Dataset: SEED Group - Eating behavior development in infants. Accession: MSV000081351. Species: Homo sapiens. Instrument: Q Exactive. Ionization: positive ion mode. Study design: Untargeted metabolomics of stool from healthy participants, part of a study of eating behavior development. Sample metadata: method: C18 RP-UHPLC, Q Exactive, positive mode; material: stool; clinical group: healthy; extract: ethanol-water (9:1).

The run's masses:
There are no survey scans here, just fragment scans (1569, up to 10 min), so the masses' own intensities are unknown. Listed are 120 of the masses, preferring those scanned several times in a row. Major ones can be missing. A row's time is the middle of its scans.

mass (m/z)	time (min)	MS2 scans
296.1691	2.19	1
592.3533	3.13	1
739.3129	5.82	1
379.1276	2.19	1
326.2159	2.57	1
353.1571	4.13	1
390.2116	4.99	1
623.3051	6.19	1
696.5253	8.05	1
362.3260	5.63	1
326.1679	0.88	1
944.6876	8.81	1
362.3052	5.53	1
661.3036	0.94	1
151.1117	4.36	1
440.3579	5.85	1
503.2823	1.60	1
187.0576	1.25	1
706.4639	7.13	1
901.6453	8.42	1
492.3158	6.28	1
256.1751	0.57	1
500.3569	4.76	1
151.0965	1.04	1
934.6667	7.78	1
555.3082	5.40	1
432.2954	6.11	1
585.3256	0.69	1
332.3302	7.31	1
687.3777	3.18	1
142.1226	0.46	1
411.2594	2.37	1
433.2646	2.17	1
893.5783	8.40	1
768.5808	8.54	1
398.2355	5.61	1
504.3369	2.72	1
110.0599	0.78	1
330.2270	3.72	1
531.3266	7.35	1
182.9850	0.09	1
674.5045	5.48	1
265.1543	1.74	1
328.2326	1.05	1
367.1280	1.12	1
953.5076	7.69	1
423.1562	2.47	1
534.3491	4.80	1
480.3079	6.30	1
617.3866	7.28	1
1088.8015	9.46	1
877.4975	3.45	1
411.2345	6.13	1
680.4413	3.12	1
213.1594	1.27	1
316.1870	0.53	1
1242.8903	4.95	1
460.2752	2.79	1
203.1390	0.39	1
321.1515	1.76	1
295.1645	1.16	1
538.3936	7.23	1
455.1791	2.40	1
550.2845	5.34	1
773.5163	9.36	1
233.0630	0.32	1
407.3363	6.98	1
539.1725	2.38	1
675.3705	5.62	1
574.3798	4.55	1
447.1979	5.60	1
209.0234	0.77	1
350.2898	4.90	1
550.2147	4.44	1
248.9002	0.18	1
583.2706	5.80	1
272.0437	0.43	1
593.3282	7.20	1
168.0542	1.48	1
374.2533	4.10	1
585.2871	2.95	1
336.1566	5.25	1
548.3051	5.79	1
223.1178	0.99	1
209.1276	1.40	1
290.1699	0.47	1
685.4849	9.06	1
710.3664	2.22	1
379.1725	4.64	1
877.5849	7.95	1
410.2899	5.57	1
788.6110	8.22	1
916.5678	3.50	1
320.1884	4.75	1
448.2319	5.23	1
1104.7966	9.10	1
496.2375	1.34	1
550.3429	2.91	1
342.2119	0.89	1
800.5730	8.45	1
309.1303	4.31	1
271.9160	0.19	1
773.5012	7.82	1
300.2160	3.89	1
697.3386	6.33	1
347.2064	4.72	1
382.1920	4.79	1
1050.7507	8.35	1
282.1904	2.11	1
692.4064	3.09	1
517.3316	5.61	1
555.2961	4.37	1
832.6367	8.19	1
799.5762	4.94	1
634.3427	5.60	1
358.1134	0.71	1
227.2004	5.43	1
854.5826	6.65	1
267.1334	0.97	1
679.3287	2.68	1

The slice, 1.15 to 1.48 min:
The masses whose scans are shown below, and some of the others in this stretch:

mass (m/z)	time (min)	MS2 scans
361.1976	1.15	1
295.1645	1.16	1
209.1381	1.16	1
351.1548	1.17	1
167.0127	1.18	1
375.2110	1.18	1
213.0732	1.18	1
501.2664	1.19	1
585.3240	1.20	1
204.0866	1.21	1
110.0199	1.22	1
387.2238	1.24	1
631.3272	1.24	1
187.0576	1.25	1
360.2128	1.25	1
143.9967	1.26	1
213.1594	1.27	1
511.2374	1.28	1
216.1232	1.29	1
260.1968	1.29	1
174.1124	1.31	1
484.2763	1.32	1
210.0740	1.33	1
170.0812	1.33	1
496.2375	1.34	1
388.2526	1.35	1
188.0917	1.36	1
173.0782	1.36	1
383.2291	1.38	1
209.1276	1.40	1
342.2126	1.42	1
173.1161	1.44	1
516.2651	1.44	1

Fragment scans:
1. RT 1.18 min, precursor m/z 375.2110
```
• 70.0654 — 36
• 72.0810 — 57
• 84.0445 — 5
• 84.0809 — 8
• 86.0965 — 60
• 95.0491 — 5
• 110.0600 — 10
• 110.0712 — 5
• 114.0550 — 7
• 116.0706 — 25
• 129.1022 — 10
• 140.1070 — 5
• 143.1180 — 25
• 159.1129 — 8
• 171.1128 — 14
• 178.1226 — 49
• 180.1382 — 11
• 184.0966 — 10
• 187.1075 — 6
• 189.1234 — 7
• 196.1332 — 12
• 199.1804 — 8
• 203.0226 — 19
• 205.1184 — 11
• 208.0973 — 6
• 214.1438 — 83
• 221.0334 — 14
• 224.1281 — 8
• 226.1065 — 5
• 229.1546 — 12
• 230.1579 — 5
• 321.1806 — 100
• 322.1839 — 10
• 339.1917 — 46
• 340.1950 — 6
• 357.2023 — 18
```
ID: Ion C17H31N2O7+, likely [M+H]+ of C17H30N2O7; structure open. Estimated probability 0.94. Class: Carboxylic acids and derivatives.
Fragment ions:
  70.0654 C4H8N+
  72.0810 C4H10N+
  84.0445 C4H6NO+
  84.0809 C5H10N+
  86.0965 C5H12N+
  95.0491 C6H7O+
  110.0600 C6H8NO+
  114.0550 C5H8NO2+
  116.0706 C5H10NO2+
  129.1022 C6H13N2O+
  140.1070 C8H14NO+
  143.1180 C7H15N2O+
  159.1129 C7H15N2O2+
  171.1128 C8H15N2O2+
  178.1226 C11H16NO+
  180.1382 C11H18NO+
  184.0966 C9H14NO3+
  187.1075 C8H15N2O3+
  189.1234 C8H17N2O3+
  196.1332 C11H18NO2+
  199.1804 C11H23N2O+
  205.1184 C8H17N2O4+
  214.1438 C11H20NO3+
  224.1281 C12H18NO3+
  226.1065 C11H16NO4+
  229.1546 C11H21N2O3+
  321.1806 C17H25N2O4+ (loss of 3 H2O)
  339.1917 C17H27N2O5+ (loss of 2 H2O)
  357.2023 C17H29N2O6+ (loss of H2O)

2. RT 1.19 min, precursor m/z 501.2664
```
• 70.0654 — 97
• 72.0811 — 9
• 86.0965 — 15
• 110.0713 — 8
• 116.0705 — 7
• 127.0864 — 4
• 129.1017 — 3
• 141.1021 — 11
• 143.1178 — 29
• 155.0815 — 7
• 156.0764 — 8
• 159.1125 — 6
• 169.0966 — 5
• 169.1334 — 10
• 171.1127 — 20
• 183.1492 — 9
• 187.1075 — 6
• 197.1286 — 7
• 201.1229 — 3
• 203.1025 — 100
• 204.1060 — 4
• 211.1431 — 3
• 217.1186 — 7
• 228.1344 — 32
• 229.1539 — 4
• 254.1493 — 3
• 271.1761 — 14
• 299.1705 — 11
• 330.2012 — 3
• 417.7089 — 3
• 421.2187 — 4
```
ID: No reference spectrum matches. Candidate ion formulas, none certain: C21H37N6O8+, score 0.14. Fragments with one fitting formula: 171.1127 C8H15N2O2+, 169.1334 C9H17N2O+, 159.1125 C7H15N2O2+, 156.0764 C6H10N3O2+, 155.0815 C7H11N2O2+, 143.1178 C7H15N2O+, 141.1021 C7H13N2O+, 116.0705 C5H10NO2+, 110.0713 C5H8N3+, 86.0965 C5H12N+, 72.0811 C4H10N+, 70.0654 C4H8N+. Often a marker: 86.0965 (leucine or isoleucine immonium), 70.0654 (proline immonium); isomers are possible.

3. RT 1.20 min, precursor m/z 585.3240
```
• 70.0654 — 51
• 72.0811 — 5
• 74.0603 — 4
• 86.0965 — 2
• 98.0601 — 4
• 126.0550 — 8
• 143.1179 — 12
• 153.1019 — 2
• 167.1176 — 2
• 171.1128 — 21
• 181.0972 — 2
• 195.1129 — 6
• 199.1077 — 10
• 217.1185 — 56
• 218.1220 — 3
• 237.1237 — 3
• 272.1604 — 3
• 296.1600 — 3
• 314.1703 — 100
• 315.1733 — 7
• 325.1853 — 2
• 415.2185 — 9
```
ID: Ion C26H45N6O9+, likely [M+H]+ of C26H44N6O9; structure open. Estimated probability 0.99. Class: Polypeptides.
Fragment ions:
  70.0654 C4H8N+
  72.0811 C4H10N+
  74.0603 C3H8NO+
  126.0550 C6H8NO2+
  143.1179 C7H15N2O+
  171.1128 C8H15N2O2+
  195.1129 C10H15N2O2+
  199.1077 C9H15N2O3+
  217.1185 C9H17N2O4+
  314.1703 C14H24N3O5+
  415.2185 C18H31N4O7+

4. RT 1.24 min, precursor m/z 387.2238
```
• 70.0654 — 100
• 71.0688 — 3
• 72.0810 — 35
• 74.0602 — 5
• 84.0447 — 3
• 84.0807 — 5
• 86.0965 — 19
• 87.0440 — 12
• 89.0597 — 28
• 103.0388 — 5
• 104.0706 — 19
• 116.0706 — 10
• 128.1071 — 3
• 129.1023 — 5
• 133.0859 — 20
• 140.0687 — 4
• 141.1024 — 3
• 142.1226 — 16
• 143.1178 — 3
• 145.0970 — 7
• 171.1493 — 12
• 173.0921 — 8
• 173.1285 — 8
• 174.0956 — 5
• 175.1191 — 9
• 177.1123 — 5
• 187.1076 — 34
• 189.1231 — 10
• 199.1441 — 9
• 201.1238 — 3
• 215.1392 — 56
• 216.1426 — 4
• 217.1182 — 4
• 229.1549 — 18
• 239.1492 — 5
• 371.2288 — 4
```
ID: Ion C17H31N4O6+, likely [M+H]+ of C17H30N4O6; structure open. Estimated probability 0.95.
Fragment ions:
  70.0654 C4H8N+
  72.0810 C4H10N+
  74.0602 C3H8NO+
  84.0807 C5H10N+
  86.0965 C5H12N+
  87.0440 C4H7O2+
  89.0597 C4H9O2+
  103.0388 C4H7O3+
  104.0706 C4H10NO2+
  116.0706 C5H10NO2+
  129.1023 C6H13N2O+
  142.1226 C8H16NO+
  145.0970 C6H13N2O2+
  171.1493 C9H19N2O+
  173.0921 C7H13N2O3+
  173.1285 C8H17N2O2+
  175.1191 C6H15N4O2+
  177.1123 C8H17O4+
  187.1076 C8H15N2O3+
  189.1231 C8H17N2O3+
  199.1441 C10H19N2O2+
  215.1392 C10H19N2O3+
  229.1549 C11H21N2O3+

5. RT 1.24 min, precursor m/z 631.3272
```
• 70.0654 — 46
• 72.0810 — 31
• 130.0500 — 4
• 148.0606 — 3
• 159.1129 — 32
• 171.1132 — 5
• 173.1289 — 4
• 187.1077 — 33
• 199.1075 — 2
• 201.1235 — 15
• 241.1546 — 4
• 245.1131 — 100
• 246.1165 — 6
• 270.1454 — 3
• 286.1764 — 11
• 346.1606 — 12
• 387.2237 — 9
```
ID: Ion C27H47N6O11+, likely [M+H]+ of C27H46N6O11; structure open. Estimated probability 0.99.
Fragment ions:
  70.0654 C4H8N+
  72.0810 C4H10N+
  159.1129 C7H15N2O2+
  171.1132 C8H15N2O2+
  173.1289 C8H17N2O2+
  187.1077 C8H15N2O3+
  201.1235 C9H17N2O3+
  245.1131 C10H17N2O5+
  286.1764 C13H24N3O4+
  346.1606 C14H24N3O7+

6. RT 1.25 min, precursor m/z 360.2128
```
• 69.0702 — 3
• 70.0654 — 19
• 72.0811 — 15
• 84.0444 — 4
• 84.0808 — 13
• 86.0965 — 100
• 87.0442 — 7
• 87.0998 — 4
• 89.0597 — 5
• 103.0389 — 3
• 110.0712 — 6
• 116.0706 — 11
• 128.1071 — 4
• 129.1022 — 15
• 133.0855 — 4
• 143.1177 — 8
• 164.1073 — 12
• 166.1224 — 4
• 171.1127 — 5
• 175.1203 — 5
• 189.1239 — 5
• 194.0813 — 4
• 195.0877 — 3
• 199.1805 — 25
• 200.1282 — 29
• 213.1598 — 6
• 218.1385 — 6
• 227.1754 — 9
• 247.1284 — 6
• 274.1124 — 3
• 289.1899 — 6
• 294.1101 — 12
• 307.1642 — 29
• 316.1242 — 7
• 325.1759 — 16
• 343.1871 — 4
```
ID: [M+H]+ of C16H29N3O6; a weak lead is Leu-Leu-Asp, CC(C)CC(N)C(=O)NC(CC(C)C)C(=O)NC(CC(=O)O)C(=O)O or something close to it. Estimated probability 0.51.
Fragment ions:
  70.0654 C4H8N+
  72.0811 C4H10N+
  84.0444 C4H6NO+
  84.0808 C5H10N+
  86.0965 C5H12N+
  87.0442 C4H7O2+
  89.0597 C4H9O2+
  110.0712 C5H8N3+
  116.0706 C5H10NO2+
  129.1022 C6H13N2O+
  143.1177 C7H15N2O+
  164.1073 C10H14NO+
  166.1224 C10H16NO+
  171.1127 C8H15N2O2+
  189.1239 C8H17N2O3+
  199.1805 C11H23N2O+
  200.1282 C10H18NO3+
  213.1598 C11H21N2O2+
  218.1385 C10H20NO4+
  227.1754 C12H23N2O2+
  247.1284 C10H19N2O5+
  307.1642 C16H23N2O4+ (loss of 2 H2O + NH3)
  325.1759 C16H25N2O5+ (loss of H2O + NH3)
Possible structures for C16H29N3O6 [M+H]+ (probability):
  30% Leu-Leu-Asp, CC(C)CC(N)C(=O)NC(CC(C)C)C(=O)NC(CC(=O)O)C(=O)O
  7% Leu-Ile-Asp, CCC(C)C(NC(=O)C(N)CC(C)C)C(=O)NC(CC(=O)O)C(=O)O
  5% Ile-Leu-Asp, CCC(C)C(N)C(=O)NC(CC(C)C)C(=O)NC(CC(=O)O)C(=O)O
  5% Ile-Ile-Asp, CCC(C)C(N)C(=O)NC(C(=O)NC(CC(=O)O)C(=O)O)C(C)CC
  53% other

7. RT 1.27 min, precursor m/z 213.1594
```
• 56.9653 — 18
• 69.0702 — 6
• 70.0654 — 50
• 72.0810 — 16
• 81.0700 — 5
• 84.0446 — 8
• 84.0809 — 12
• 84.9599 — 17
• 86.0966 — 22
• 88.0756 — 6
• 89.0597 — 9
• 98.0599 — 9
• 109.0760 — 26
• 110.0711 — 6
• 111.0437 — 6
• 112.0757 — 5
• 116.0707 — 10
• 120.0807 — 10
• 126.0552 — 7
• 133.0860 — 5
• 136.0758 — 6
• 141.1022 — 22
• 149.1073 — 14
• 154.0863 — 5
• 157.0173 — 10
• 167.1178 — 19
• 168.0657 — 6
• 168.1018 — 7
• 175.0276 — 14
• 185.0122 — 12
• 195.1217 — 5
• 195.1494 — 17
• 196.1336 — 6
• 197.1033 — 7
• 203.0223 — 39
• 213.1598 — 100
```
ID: Ion formula C11H21N2O2+; adduct and structure open. Estimated probability 0.94.
Fragment ions:
  69.0702 C5H9+
  70.0654 C4H8N+
  72.0810 C4H10N+
  81.0700 C6H9+
  84.0446 C4H6NO+
  84.0809 C5H10N+
  86.0966 C5H12N+
  88.0756 C4H10NO+
  98.0599 C5H8NO+
  109.0760 C6H9N2+
  111.0437 C6H7O2+
  112.0757 C6H10NO+
  116.0707 C5H10NO2+ (loss of C6H11N)
  120.0807 C8H10N+
  126.0552 C6H8NO2+ (loss of C5H13N)
  136.0758 C8H10NO+
  141.1022 C7H13N2O+ (loss of C4H8O)
  149.1073 C9H13N2+
  154.0863 C8H12NO2+ (loss of C3H9N)
  167.1178 C9H15N2O+ (loss of C2H6O)
  168.1018 C9H14NO2+ (loss of C2H7N)
  195.1494 C11H19N2O+ (loss of H2O)
  196.1336 C11H18NO2+ (loss of NH3)
  213.1598 C11H21N2O2+ (precursor)

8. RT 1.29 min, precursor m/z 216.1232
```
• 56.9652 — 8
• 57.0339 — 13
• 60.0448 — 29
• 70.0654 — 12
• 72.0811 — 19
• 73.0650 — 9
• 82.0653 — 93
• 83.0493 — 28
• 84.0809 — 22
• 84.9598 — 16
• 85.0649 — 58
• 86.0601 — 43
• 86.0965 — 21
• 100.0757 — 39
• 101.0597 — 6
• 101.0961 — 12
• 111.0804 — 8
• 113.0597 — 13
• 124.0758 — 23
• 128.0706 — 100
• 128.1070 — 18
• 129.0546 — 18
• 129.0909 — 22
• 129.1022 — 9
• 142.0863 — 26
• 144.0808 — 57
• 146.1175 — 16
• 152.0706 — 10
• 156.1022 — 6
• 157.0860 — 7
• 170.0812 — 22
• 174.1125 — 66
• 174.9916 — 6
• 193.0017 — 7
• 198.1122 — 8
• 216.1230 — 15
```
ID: Ion formula C10H18NO4+; adduct and structure open. Estimated probability 1.00.
Fragment ions:
  57.0339 C3H5O+
  60.0448 C2H6NO+
  70.0654 C4H8N+
  72.0811 C4H10N+
  73.0650 C4H9O+
  82.0653 C5H8N+
  83.0493 C5H7O+
  84.0809 C5H10N+
  85.0649 C5H9O+
  86.0601 C4H8NO+
  86.0965 C5H12N+
  100.0757 C5H10NO+
  101.0597 C5H9O2+
  101.0961 C6H13O+
  111.0804 C7H11O+
  113.0597 C6H9O2+
  124.0758 C7H10NO+ (loss of C3H8O3)
  128.0706 C6H10NO2+ (loss of C4H8O2)
  128.1070 C7H14NO+ (loss of C3H4O3)
  129.0546 C6H9O3+ (loss of C4H9NO)
  129.0909 C7H13O2+ (loss of C3H5NO2)
  142.0863 C7H12NO2+ (loss of C3H6O2)
  144.0808 C10H10N+
  146.1175 C7H16NO2+ (loss of C3H2O2)
  152.0706 C8H10NO2+
  156.1022 C8H14NO2+ (loss of C2H4O2)
  157.0860 C8H13O3+ (loss of C2H5NO)
  170.0812 C8H12NO3+ (loss of C2H6O)
  174.1125 C8H16NO3+ (loss of C2H2O)
  198.1122 C10H16NO3+ (loss of H2O)
  216.1230 C10H18NO4+ (precursor)

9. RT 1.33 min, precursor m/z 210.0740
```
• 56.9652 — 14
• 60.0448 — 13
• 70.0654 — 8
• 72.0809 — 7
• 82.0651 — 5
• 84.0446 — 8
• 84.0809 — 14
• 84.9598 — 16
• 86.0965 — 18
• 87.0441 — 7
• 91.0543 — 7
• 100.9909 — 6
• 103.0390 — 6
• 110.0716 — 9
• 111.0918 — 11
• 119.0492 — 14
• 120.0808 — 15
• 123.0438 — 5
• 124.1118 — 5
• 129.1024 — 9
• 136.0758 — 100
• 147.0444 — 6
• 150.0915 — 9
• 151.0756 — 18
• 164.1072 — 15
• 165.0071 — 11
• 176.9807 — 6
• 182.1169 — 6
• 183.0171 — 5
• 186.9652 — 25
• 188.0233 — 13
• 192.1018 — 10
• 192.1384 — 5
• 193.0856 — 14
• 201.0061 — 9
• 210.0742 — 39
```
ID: Ion formula C8H13NNaO4+; adduct and structure open. Another ion of the same compound would help confirm this. Estimated probability 0.95.
Fragment ions:
  60.0448 C2H6NO+
  70.0654 C4H8N+
  72.0809 C4H10N+
  82.0651 C5H8N+
  84.0446 C4H6NO+
  84.0809 C5H10N+
  86.0965 C5H12N+
  87.0441 C4H7O2+
  91.0543 C7H7+
  103.0390 C4H7O3+
  119.0492 C8H7O+
  123.0438 C7H7O2+
  136.0758 C8H10NO+
  210.0742 C8H13NNaO4+ (precursor)

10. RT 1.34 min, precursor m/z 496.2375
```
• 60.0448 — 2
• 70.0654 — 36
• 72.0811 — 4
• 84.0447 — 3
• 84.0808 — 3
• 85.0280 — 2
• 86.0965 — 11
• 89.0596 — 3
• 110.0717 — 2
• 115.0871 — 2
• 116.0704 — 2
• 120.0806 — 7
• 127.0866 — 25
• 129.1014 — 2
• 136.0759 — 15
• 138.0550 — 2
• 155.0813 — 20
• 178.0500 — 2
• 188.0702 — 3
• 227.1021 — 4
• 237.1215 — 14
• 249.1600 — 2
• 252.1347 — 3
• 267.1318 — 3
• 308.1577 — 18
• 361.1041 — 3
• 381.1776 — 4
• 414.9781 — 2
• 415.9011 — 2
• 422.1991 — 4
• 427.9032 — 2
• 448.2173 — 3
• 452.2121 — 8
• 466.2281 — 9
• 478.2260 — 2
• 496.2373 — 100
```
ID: Ion C22H34N5O8+, likely [M+H]+ of C22H33N5O8; structure open. This scan alone may not settle the call. Estimated probability 0.71.
Fragment ions:
  60.0448 C2H6NO+
  70.0654 C4H8N+
  72.0811 C4H10N+
  84.0447 C4H6NO+
  84.0808 C5H10N+
  85.0280 C4H5O2+
  86.0965 C5H12N+
  89.0596 C4H9O2+
  110.0717 C5H8N3+
  115.0871 C5H11N2O+
  116.0704 C5H10NO2+
  120.0806 C8H10N+
  127.0866 C6H11N2O+
  129.1014 C6H13N2O+
  136.0759 C8H10NO+
  138.0550 C7H8NO2+
  155.0813 C7H11N2O2+
  178.0500 C9H8NO3+
  188.0702 C11H10NO2+
  227.1021 C10H15N2O4+
  249.1600 C14H21N2O2+
  252.1347 C12H18N3O3+
  381.1776 C17H25N4O6+
  448.2173 C21H30N5O6+ (loss of CH4O2)
  452.2121 C20H30N5O7+ (loss of C2H4O)
  466.2281 C21H32N5O7+ (loss of CH2O)
  496.2373 C22H34N5O8+ (precursor)
Possible structures for C22H33N5O8 [M+H]+ (probability):
  13% NCC(=O)N1CCCC1C(=O)N1CCCC1C(=O)NC(CCC(=O)O)C(=O)N1CCCC1C(=O)O (in silico)
  87% other

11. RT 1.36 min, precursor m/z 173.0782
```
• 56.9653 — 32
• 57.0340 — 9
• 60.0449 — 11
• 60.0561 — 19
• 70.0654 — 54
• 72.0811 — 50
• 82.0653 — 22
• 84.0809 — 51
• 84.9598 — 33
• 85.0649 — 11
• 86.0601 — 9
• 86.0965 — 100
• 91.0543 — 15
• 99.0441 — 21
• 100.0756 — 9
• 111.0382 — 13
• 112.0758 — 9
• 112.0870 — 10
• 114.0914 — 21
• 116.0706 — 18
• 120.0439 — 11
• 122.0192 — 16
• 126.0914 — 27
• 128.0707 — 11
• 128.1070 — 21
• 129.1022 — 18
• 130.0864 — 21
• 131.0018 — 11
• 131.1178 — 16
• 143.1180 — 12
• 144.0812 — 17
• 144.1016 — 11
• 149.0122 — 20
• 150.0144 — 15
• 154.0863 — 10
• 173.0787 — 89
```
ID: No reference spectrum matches. No confident formula. Fragments with one fitting formula: 128.0707 C6H10NO2+, 116.0706 C5H10NO2+, 112.0870 C5H10N3+, 100.0756 C5H10NO+, 99.0441 C5H7O2+, 82.0653 C5H8N+, 70.0654 C4H8N+. Often a marker: 70.0654 (proline immonium); isomers are possible.

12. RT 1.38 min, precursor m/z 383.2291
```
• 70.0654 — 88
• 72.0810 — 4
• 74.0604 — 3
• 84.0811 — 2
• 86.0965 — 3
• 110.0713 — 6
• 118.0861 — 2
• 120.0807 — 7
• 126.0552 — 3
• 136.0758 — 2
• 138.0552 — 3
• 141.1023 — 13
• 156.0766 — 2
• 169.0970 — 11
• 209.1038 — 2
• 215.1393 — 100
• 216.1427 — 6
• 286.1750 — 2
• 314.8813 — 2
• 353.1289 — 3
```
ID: Ion C18H31N4O5+, likely [M+H]+ of C18H30N4O5; structure open. Estimated probability 0.99. Class: Polypeptides.
Fragment ions:
  70.0654 C4H8N+
  110.0713 C5H8N3+
  120.0807 C8H10N+
  141.1023 C7H13N2O+
  169.0970 C8H13N2O2+
  215.1393 C10H19N2O3+
Possible structures for C18H30N4O5 [M+H]+ (probability):
  21% CC(NC(=O)C1CCCN1)C(=O)N1CCCC1C(=O)NC(C(=O)O)C(C)C (in silico)
  79% other

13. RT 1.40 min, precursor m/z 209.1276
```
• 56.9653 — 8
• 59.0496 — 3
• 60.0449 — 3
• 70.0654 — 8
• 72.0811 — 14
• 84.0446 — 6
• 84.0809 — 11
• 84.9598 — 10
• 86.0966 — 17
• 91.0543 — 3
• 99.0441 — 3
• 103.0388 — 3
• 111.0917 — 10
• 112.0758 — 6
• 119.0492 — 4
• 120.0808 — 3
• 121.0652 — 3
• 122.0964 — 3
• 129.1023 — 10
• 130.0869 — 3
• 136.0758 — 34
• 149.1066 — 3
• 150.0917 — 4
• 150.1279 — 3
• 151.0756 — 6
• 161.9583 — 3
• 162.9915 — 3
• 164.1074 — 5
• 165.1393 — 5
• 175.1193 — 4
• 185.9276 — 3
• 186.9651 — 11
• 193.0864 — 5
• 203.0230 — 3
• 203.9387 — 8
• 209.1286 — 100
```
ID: Tentative composition C11H17N2O2+. Estimated probability 0.63.
Fragment ions:
  59.0496 C3H7O+
  60.0449 C2H6NO+
  70.0654 C4H8N+
  72.0811 C4H10N+
  84.0446 C4H6NO+
  84.0809 C5H10N+
  86.0966 C5H12N+
  91.0543 C7H7+
  99.0441 C5H7O2+
  111.0917 C6H11N2+ (loss of C5H6O2)
  112.0758 C6H10NO+ (loss of C5H7NO)
  119.0492 C8H7O+ (loss of C3H10N2O)
  120.0808 C8H10N+ (loss of C3H7NO2)
  121.0652 C8H9O+ (loss of C3H8N2O)
  122.0964 C8H12N+ (loss of C3H5NO2)
  129.1023 C6H13N2O+ (loss of C5H4O)
  130.0869 C6H12NO2+ (loss of C5H5N)
  136.0758 C8H10NO+ (loss of C3H7NO)
  149.1066 C9H13N2+ (loss of C2H4O2)
  150.0917 C9H12NO+ (loss of C2H5NO)
  150.1279 C10H16N+ (loss of CHNO2)
  151.0756 C9H11O2+ (loss of C2H6N2)
  164.1074 C10H14NO+ (loss of CH3NO)
  165.1393 C10H17N2+ (loss of CO2)
  209.1286 C11H17N2O2+ (precursor)

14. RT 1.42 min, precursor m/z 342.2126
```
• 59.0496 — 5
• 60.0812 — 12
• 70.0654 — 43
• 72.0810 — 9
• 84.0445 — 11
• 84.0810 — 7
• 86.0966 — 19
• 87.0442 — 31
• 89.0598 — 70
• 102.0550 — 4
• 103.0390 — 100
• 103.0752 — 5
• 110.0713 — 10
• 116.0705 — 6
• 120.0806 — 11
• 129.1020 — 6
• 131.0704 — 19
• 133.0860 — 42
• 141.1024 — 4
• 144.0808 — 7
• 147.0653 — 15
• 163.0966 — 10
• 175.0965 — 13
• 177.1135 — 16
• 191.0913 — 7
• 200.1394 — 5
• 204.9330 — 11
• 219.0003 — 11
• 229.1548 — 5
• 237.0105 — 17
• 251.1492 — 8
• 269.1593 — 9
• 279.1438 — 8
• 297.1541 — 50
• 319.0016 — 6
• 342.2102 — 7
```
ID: Tentative composition C14H32NO8+. Estimated probability 0.81.
Fragment ions:
  59.0496 C3H7O+
  87.0442 C4H7O2+
  89.0598 C4H9O2+
  103.0390 C4H7O3+
  103.0752 C5H11O2+
  131.0704 C6H11O3+
  147.0653 C6H11O4+
  163.0966 C7H15O4+
  175.0965 C8H15O4+
  251.1492 C11H23O6+ (loss of C3H9NO2)
  269.1593 C11H25O7+ (loss of C3H7NO)
  279.1438 C12H23O7+
  297.1541 C12H25O8+ (loss of C2H7N)
  342.2102 C14H32NO8+ (precursor)

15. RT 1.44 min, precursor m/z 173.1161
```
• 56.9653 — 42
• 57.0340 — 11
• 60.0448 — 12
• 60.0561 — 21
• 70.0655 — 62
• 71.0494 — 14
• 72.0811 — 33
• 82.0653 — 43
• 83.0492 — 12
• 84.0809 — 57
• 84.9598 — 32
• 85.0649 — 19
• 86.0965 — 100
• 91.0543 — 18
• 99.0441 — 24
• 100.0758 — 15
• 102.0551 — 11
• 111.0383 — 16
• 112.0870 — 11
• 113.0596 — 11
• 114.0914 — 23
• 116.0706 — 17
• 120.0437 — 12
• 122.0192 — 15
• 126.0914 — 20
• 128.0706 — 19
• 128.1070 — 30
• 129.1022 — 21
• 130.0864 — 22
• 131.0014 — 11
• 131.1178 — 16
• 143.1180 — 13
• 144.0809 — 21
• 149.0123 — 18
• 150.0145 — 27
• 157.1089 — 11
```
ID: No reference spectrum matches. No confident formula. Fragments with one fitting formula: 143.1180 C7H15N2O+, 131.1178 C6H15N2O+, 130.0864 C6H12NO2+, 129.1022 C6H13N2O+, 128.1070 C7H14NO+, 128.0706 C6H10NO2+, 126.0914 C7H12NO+, 116.0706 C5H10NO2+, 114.0914 C6H12NO+, 113.0596 C6H9O2+, 112.0870 C5H10N3+, 102.0551 C4H8NO2+, 100.0758 C5H10NO+, 99.0441 C5H7O2+, 85.0649 C5H9O+, 83.0492 C5H7O+, 71.0494 C4H7O+, 57.0340 C3H5O+.

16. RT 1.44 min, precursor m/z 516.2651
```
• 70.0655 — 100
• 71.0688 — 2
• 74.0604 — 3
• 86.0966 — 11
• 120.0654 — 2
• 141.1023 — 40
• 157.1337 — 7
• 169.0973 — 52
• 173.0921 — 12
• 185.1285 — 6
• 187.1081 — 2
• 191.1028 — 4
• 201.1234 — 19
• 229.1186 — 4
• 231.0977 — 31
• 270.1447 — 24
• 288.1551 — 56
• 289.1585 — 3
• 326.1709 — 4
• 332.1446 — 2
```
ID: Ion C22H38N5O9+, likely [M+H]+ of C22H37N5O9; structure open. Estimated probability 0.99. Class: Polypeptides.
Fragment ions:
  70.0655 C4H8N+
  86.0966 C5H12N+
  141.1023 C7H13N2O+
  157.1337 C8H17N2O+
  169.0973 C8H13N2O2+
  173.0921 C7H13N2O3+
  185.1285 C9H17N2O2+
  191.1028 C7H15N2O4+
  201.1234 C9H17N2O3+
  231.0977 C9H15N2O5+
  270.1447 C12H20N3O4+
  288.1551 C12H22N3O5+
Possible structures for C22H37N5O9 [M+H]+ (probability):
  6% CC(C)CC(NC(=O)C(N)CC(=O)O)C(=O)N1CCCC1C(=O)NC(C)C(=O)NC(C(=O)O)C(C)O (in silico)
  5% CCC(C)C(NC(=O)C(N)CC(=O)O)C(=O)N1CCCC1C(=O)NC(C)C(=O)NC(C(=O)O)C(C)O (in silico)
  89% other

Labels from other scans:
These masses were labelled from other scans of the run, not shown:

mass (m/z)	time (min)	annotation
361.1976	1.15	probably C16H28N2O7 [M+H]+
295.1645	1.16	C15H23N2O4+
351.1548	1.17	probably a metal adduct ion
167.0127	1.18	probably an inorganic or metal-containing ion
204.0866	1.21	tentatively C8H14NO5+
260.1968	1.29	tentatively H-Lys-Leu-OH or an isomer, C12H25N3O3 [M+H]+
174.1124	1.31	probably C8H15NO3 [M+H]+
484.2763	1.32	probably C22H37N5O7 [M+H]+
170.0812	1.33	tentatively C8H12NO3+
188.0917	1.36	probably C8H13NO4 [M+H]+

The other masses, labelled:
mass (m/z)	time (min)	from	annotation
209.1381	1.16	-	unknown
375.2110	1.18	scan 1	probably C17H30N2O7 [M+H]+
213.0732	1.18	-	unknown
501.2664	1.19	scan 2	unknown
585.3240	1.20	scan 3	probably C26H44N6O9 [M+H]+
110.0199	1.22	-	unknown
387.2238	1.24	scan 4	probably C17H30N4O6 [M+H]+
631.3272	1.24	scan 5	probably C27H46N6O11 [M+H]+
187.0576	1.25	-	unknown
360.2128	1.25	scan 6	tentatively Leu-Leu-Asp or an isomer, C16H29N3O6 [M+H]+
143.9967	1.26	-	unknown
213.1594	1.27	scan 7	C11H21N2O2+
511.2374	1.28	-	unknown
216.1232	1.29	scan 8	C10H18NO4+
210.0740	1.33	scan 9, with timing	probably [M+Na]+ of the molecule that gives 188.0917 (C8H13NO4)
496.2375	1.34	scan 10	probably C22H33N5O8 [M+H]+
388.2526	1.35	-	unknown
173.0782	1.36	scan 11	unknown
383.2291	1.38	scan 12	probably C18H30N4O5 [M+H]+
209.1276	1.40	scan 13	tentatively C11H17N2O2+
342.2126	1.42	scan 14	tentatively C14H32NO8+
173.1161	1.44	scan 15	unknown
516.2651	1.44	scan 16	probably C22H37N5O9 [M+H]+

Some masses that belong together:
- At 1.36 min, 2 masses probably come from one molecule, C8H13NO4: 188.0917 [M+H]+ and 210.0740 [M+Na]+.